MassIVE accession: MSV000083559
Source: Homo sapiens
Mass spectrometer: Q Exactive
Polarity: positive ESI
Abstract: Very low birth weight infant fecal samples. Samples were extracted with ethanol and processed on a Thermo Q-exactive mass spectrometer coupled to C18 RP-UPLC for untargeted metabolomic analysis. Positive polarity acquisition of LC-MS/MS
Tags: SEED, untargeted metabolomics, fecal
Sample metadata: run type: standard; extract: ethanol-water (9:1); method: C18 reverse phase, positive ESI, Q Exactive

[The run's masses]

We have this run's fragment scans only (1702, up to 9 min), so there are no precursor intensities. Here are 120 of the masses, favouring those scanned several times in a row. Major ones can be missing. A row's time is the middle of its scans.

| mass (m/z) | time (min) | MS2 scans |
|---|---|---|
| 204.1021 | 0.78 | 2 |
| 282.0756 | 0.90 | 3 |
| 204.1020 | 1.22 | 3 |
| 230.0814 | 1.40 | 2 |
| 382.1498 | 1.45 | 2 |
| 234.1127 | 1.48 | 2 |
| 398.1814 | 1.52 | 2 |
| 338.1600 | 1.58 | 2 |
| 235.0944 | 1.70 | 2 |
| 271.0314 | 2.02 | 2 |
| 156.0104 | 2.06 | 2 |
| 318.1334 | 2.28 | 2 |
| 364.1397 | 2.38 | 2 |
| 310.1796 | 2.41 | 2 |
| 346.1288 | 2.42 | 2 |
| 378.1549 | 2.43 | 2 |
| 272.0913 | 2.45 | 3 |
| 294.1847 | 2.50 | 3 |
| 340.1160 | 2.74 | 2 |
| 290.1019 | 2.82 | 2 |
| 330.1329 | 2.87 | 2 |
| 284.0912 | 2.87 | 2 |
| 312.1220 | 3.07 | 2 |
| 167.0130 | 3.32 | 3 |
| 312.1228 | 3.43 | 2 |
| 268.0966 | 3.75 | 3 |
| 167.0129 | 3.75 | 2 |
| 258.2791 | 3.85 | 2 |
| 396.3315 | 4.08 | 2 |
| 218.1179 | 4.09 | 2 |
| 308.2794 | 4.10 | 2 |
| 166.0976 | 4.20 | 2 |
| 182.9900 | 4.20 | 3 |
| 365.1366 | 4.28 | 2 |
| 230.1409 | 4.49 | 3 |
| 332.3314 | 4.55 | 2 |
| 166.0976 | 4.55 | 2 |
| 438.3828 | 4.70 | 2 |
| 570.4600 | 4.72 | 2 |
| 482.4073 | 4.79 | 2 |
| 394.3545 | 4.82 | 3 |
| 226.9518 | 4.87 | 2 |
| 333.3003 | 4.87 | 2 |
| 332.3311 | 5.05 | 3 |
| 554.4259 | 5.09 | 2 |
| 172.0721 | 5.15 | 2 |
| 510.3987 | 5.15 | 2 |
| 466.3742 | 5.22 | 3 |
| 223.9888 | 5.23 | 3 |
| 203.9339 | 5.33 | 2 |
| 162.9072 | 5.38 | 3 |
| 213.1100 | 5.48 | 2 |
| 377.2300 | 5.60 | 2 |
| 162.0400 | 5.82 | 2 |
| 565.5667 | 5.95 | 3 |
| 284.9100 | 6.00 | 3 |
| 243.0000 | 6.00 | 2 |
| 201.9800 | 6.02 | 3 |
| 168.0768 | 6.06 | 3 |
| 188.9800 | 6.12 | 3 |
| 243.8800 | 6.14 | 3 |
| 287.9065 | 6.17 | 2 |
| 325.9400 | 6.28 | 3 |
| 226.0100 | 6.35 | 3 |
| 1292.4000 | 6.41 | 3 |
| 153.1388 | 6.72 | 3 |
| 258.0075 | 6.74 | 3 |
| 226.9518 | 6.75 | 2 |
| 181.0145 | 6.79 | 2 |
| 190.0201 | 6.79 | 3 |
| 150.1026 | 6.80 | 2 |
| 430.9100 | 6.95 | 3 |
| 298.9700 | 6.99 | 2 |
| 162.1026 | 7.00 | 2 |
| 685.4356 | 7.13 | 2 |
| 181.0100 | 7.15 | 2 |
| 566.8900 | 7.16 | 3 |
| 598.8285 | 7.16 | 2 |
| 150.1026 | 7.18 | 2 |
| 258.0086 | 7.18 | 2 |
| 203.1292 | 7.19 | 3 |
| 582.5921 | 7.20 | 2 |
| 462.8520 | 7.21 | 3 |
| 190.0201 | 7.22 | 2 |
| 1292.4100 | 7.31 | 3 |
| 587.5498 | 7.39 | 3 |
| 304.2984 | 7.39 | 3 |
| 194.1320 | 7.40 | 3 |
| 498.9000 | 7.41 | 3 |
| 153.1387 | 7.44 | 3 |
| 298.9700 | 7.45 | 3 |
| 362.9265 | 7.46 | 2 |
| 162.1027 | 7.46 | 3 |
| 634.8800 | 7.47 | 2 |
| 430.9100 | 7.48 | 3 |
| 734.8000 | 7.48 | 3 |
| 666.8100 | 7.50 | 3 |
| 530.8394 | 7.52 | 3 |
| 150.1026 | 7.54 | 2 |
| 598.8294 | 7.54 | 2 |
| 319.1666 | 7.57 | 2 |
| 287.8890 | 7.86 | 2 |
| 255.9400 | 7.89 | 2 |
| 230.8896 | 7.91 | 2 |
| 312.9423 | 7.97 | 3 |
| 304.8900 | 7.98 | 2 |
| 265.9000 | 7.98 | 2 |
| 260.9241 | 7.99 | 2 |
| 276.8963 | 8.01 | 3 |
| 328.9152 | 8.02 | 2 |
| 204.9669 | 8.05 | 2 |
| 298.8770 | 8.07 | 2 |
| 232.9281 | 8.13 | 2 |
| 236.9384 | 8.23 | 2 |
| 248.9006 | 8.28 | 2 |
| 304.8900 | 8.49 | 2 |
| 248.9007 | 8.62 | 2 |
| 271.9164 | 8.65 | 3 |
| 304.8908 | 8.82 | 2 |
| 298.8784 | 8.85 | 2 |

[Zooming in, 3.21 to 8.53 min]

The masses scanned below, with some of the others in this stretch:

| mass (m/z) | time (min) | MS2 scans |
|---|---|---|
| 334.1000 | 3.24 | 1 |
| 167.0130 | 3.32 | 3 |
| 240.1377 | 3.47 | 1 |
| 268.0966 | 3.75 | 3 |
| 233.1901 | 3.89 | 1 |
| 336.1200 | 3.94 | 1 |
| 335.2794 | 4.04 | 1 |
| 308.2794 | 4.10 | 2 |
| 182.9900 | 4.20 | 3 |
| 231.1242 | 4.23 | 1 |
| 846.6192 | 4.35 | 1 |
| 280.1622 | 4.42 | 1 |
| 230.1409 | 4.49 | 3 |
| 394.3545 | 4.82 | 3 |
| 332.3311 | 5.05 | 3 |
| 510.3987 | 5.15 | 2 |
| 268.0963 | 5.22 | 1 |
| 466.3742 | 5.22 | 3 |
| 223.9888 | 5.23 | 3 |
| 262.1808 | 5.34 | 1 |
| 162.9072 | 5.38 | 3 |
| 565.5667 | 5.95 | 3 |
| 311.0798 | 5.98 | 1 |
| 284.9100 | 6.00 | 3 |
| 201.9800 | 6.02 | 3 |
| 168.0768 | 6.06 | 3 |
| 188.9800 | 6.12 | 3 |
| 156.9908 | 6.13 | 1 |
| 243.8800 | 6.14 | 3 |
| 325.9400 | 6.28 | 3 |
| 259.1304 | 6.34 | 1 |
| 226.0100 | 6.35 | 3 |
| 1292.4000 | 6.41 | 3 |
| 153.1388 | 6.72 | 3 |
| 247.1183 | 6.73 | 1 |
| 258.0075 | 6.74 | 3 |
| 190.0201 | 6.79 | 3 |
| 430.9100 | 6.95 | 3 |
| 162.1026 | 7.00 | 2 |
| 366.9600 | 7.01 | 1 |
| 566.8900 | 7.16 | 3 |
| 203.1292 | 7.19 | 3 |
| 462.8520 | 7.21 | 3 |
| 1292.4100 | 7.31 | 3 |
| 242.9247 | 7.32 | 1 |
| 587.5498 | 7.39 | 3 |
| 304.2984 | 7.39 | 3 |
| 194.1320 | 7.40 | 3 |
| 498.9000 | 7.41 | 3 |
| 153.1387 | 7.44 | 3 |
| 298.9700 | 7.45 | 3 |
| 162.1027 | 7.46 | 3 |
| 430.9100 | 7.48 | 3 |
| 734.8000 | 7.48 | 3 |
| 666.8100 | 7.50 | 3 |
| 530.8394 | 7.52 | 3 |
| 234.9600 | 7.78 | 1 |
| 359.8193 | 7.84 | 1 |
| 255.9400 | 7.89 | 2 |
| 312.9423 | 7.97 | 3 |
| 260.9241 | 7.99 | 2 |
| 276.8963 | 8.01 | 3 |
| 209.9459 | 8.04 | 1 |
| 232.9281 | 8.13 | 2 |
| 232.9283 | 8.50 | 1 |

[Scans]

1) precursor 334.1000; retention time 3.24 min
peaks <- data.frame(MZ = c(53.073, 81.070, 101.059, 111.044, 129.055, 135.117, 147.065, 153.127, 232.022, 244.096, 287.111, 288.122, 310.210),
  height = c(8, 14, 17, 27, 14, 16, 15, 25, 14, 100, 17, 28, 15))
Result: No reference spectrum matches. Formula: undetermined. Low-mass fragments fit 81.070 C6H9+.

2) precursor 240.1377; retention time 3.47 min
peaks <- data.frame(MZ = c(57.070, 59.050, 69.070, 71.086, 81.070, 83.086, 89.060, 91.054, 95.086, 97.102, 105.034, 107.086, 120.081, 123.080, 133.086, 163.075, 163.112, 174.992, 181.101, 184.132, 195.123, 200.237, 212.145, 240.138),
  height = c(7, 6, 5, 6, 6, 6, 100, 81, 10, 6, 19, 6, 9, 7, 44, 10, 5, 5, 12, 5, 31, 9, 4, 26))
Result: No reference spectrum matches. Formula: undetermined. Low-mass fragments fit 120.081 C8H10N+, 107.086 C8H11+, 97.102 C7H13+, 95.086 C7H11+, 91.054 C7H7+, 89.060 C4H9O2+, 83.086 C6H11+, 81.070 C6H9+, 71.086 C5H11+, 69.070 C5H9+, 59.050 C3H7O+, 57.070 C4H9+. Often a marker: 91.054 (benzyl or tropylium), 89.060 (polyethylene glycol unit); isomers are possible.

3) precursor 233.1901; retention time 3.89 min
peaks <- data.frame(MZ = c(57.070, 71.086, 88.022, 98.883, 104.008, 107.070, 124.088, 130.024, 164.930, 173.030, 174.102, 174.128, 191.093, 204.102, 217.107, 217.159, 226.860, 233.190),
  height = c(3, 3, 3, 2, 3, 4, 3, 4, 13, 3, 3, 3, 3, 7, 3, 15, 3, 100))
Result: Ion formula probably C16H25O+. This ion alone may not settle the call.

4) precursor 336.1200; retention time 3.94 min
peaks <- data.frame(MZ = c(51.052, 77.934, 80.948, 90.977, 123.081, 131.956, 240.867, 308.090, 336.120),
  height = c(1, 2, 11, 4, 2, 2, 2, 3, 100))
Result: Composition C18H19NNaO4+; not identified further. This ion alone may not settle the call.

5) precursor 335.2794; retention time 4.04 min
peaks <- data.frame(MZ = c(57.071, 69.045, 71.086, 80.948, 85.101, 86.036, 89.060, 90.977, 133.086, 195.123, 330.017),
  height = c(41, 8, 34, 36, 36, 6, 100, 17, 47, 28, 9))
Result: [M+H]+ of C18H38O5; a weak lead is 2-[2-[2-(2-decoxyethoxy)ethoxy]ethoxy]ethanol, CCCCCCCCCCOCCOCCOCCOCCO or something close to it. (p = 0.67). Class: Organooxygen compounds.
Fragment ions: 195.123 C8H19O5+ (loss of C10H20) | 85.101 C6H13+ | 71.086 C5H11+ | 57.071 C4H9+

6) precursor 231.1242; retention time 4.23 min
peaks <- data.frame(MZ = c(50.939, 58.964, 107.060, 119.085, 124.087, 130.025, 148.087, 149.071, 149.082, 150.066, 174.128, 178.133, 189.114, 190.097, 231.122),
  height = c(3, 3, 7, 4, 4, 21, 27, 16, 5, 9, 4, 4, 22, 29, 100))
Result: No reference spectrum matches. Formula candidates: C12H15N4O+ 0.89. If right, neutral C12H14N4O, [M+H]+. If C12H15N4O+: assigned product ions: 190.097 C10H12N3O+, 189.114 C10H13N4+, 150.066 C7H8N3O+, 149.082 C7H9N4+, 149.071 C8H9N2O+, 148.087 C8H10N3+, 124.087 C6H10N3+, 119.085 C9H11+, 107.060 C6H7N2+. Mass differences fit C2H2O to 189.114.

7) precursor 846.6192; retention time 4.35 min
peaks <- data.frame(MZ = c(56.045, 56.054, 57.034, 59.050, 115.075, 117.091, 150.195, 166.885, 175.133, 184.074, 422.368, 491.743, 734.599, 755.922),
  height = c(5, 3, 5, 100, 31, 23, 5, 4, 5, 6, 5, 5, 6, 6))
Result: Ion formula probably C42H88NO15+. (p = 0.61). Class: Organooxygen compounds.
Structure candidates for C42H84O15 [M+NH4]+, most likely first: 0.07 CC(O)COC(C)COC(C)COC(C)COC(C)COC(C)COC(C)COC(C)COC(C)COC(C)COC(C)COC(C)COC(C)COCC1CO1 (in silico) | 0.03 CC(CO)OCC(C)OCC(C)OCC(C)OCC(C)OCC(C)OCC(C)OCC(C)OCC(C)OCC(C)OCC(C)OCC(C)OCC(C)OCC1CO1 (in silico) | 0.90 other
Fragment ions: 175.133 C9H19O3+ | 117.091 C6H13O2+ | 115.075 C6H11O2+ | 59.050 C3H7O+ | 57.034 C3H5O+

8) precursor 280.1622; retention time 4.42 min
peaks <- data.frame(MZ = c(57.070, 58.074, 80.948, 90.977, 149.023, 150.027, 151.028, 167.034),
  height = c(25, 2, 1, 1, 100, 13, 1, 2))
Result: [M+H]+ of C16H22O4; a weak lead is Dibutyl phthalate, CCCCOC(=O)c1ccccc1C(=O)OCCCC or something close to it. (p = 0.52) Class: Benzene and substituted derivatives. What was isolated is the M+1 isotope of that ion.

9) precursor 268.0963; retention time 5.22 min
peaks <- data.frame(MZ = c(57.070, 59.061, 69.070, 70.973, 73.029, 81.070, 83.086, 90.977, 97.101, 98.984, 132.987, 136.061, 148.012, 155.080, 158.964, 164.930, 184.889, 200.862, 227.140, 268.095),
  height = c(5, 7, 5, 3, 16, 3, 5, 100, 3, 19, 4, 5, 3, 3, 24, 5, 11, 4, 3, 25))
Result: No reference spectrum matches. Formula: undetermined. Low-mass fragments fit 83.086 C6H11+, 73.029 C3H5O2+, 59.061 C2H7N2+.

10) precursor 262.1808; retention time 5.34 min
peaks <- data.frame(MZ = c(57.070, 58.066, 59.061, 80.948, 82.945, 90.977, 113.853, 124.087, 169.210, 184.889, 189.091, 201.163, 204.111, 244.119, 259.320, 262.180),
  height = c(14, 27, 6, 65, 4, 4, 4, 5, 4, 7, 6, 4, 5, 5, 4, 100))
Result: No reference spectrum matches. Formula: undetermined. Low-mass fragments fit 59.061 C2H7N2+, 58.066 C3H8N+, 57.070 C4H9+.

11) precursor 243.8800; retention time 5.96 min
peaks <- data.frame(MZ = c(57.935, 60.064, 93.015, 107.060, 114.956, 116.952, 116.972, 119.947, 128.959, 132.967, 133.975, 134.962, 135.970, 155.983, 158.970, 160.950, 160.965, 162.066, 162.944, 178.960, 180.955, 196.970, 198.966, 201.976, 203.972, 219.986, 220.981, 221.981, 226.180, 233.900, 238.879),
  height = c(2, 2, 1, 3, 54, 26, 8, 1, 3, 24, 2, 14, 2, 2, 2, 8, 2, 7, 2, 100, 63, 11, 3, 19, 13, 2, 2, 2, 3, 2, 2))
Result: Likely inorganic or metal-containing ion. (p = 0.80)

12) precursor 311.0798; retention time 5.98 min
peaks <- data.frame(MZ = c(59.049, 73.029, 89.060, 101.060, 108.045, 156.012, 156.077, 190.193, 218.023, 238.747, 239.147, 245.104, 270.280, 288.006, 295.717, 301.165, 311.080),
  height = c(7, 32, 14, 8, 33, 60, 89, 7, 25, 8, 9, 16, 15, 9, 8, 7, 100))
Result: [M+H]+ of C12H14N4O4S, probably Sulfadimethoxine, COc1cc(NS(=O)(=O)c2ccc(N)cc2)nc(OC)n1. (p = 0.78). Class: Benzene and substituted derivatives.
Structure candidates for C12H14N4O4S [M+H]+, most likely first: 0.78 Sulfadimethoxine, COc1cc(NS(=O)(=O)c2ccc(N)cc2)nc(OC)n1 | 0.07 Sulfadoxine, COc1ncnc(NS(=O)(=O)c2ccc(N)cc2)c1OC | 0.06 sulphamoprine, COc1cc(OC)nc(NS(=O)(=O)c2ccc(N)cc2)n1 | 0.09 other
Fragment ions: 311.080 C12H15N4O4S+ (precursor) | 245.104 C12H13N4O2+ (loss of H2O2S) | 218.023 C6H8N3O4S+ (piece *S(=O)(=O)Nc1cc(OC)nc(OC)n1) | 156.077 C6H10N3O2+ (piece *Nc1cc(OC)nc(OC)n1) | 156.012 C6H6NO2S+ (piece *S(=O)(=O)c1ccc(N)cc1) | 108.045 C6H6NO+ | 101.060 C5H9O2+ | 89.060 C4H9O2+ | 73.029 C3H5O2+ | 59.049 C3H7O+

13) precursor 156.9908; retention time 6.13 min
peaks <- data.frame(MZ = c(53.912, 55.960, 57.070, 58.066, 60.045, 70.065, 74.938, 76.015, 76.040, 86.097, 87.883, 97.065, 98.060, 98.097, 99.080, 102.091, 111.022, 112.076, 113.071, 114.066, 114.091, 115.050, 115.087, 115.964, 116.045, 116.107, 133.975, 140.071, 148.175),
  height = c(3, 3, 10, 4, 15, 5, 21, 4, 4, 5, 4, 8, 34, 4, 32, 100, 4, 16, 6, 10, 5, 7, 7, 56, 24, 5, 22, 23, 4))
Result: Likely inorganic or metal-containing ion. A better scan would help confirm this. (p = 0.76)

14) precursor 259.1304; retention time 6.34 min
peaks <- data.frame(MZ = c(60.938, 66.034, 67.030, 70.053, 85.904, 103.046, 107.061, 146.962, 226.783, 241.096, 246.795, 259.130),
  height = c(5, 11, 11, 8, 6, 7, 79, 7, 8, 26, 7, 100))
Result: Ion formula probably C12H15N6O+. (p = 0.78).
Fragment ions: 259.130 C12H15N6O+ (precursor) | 241.096 C12H11N5O+• | 107.061 C6H7N2+ (loss of C6H8N4O) | 67.030 C3H3N2+ (loss of C9H12N4O) | 66.034 C4H4N+ (loss of C8H11N5O)

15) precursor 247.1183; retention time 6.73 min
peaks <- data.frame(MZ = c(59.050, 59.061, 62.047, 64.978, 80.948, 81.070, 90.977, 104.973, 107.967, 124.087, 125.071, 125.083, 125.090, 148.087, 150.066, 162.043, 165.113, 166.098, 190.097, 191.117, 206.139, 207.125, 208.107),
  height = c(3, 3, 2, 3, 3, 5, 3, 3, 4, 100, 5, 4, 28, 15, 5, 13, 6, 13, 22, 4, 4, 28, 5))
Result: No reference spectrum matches. Formula candidates: C12H15N4O2+ 0.34. Low-mass fragments fit 81.070 C6H9+.

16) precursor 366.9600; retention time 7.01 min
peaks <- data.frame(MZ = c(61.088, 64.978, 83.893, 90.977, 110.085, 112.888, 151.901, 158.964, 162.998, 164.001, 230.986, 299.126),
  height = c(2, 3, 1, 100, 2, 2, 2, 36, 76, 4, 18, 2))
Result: Likely inorganic or metal-containing ion. (p = 0.80)

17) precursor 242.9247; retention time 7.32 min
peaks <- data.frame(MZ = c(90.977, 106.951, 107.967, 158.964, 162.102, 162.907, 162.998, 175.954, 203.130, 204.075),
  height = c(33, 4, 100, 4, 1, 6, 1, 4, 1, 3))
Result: Likely inorganic or metal-containing ion. (p = 0.80)

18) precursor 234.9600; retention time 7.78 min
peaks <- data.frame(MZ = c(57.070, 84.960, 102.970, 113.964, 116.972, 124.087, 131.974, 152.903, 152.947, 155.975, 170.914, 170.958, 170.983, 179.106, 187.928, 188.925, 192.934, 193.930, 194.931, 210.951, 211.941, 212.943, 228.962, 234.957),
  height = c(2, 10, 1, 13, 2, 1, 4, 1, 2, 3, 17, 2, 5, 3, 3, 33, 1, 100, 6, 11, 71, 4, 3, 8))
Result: Likely inorganic or metal-containing ion. (p = 0.80)

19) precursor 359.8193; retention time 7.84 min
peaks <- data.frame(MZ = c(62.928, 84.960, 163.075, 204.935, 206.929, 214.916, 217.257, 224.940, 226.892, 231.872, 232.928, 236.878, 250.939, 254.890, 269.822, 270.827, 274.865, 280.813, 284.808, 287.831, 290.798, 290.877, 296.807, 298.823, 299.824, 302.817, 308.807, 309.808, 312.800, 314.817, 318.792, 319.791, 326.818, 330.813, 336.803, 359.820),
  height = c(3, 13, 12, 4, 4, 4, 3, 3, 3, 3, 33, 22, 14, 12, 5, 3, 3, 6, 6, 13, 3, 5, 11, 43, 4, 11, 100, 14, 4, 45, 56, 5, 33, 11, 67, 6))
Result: Likely inorganic or metal-containing ion. (p = 0.80)

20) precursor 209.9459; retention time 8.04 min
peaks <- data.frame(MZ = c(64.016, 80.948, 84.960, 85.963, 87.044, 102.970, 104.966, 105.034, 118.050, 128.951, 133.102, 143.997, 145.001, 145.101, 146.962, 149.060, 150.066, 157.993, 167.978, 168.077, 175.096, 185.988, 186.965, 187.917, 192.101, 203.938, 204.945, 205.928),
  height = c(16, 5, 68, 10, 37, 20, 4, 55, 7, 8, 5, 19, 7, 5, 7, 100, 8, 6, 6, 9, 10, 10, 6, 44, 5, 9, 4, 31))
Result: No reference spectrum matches. Formula: undetermined.

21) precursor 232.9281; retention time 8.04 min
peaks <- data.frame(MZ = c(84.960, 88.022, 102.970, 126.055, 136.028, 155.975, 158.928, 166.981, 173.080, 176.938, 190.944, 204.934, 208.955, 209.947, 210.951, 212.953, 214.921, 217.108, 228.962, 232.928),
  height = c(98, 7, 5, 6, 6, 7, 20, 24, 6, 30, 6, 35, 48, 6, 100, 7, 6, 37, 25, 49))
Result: Likely inorganic or metal-containing ion. (p = 0.80)

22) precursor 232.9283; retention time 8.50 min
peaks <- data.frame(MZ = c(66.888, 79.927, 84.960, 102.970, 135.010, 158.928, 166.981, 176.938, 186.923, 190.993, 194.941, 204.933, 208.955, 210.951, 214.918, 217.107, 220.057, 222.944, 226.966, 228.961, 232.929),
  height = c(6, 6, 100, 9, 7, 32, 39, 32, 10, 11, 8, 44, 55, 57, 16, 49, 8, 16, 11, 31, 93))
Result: Likely inorganic or metal-containing ion. (p = 0.80)

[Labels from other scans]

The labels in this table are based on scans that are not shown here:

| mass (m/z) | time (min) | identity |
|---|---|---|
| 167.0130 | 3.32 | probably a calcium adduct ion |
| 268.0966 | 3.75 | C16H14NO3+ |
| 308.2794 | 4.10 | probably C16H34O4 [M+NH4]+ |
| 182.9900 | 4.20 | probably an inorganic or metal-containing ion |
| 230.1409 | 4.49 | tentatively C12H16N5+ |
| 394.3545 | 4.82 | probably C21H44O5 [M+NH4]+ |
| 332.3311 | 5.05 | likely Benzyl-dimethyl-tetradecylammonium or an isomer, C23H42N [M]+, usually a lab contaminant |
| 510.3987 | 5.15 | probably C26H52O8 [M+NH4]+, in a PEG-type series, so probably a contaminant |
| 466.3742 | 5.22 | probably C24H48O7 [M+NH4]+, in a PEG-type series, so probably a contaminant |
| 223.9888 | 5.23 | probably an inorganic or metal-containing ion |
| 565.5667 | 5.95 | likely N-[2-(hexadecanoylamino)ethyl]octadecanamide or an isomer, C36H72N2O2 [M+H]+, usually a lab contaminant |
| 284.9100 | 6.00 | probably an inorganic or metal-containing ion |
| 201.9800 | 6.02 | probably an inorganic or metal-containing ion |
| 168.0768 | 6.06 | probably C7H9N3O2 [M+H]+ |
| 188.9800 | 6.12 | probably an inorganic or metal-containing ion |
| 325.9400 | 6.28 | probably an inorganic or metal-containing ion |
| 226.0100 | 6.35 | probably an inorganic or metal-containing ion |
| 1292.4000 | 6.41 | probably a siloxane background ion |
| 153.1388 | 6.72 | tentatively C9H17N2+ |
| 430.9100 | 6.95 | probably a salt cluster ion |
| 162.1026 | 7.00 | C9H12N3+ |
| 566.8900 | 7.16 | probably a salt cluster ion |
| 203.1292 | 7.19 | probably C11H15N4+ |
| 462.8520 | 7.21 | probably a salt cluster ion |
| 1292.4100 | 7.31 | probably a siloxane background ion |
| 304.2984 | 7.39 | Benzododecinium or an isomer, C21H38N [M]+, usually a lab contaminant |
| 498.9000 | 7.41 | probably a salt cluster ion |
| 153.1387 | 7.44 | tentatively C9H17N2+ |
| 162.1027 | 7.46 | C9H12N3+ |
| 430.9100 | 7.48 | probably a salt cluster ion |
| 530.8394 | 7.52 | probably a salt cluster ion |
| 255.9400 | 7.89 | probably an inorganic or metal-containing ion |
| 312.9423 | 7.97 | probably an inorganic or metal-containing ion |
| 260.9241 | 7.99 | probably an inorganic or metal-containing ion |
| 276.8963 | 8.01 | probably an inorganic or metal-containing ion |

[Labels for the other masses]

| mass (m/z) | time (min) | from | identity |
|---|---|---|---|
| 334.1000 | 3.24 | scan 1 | unknown |
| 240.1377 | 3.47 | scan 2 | unknown |
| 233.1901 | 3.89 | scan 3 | tentatively C16H25O+ |
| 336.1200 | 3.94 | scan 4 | probably C18H19NNaO4+ |
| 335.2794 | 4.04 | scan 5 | tentatively 2-[2-[2-(2-decoxyethoxy)ethoxy]ethoxy]ethanol or an isomer, C18H38O5 [M+H]+, usually a lab contaminant |
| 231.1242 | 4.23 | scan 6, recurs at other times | unknown (perhaps background, or a peak's tail) |
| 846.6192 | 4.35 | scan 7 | tentatively C42H88NO15+ |
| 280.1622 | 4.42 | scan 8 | perhaps an isotope peak of C16H23O4+ |
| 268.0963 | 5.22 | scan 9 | unknown |
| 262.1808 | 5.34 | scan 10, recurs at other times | unknown (perhaps background, or a peak's tail) |
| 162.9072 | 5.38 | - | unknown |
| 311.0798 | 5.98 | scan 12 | likely Sulfadimethoxine, C12H14N4O4S [M+H]+, often an added standard |
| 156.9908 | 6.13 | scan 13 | probably an inorganic or metal-containing ion |
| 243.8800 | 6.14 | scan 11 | probably an inorganic or metal-containing ion |
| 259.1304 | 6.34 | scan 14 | tentatively C12H15N6O+ |
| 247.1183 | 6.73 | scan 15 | unknown |
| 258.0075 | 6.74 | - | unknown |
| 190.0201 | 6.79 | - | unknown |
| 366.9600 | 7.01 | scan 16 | probably an inorganic or metal-containing ion |
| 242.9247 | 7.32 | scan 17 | probably an inorganic or metal-containing ion |
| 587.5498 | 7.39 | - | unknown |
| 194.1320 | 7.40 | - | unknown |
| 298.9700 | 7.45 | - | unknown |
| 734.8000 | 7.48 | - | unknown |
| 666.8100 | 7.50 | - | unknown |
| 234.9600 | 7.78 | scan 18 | probably an inorganic or metal-containing ion |
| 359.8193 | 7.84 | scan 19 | probably an inorganic or metal-containing ion |
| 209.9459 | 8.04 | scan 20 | unknown |
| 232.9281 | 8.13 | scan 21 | probably an inorganic or metal-containing ion |
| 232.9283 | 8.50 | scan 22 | probably an inorganic or metal-containing ion |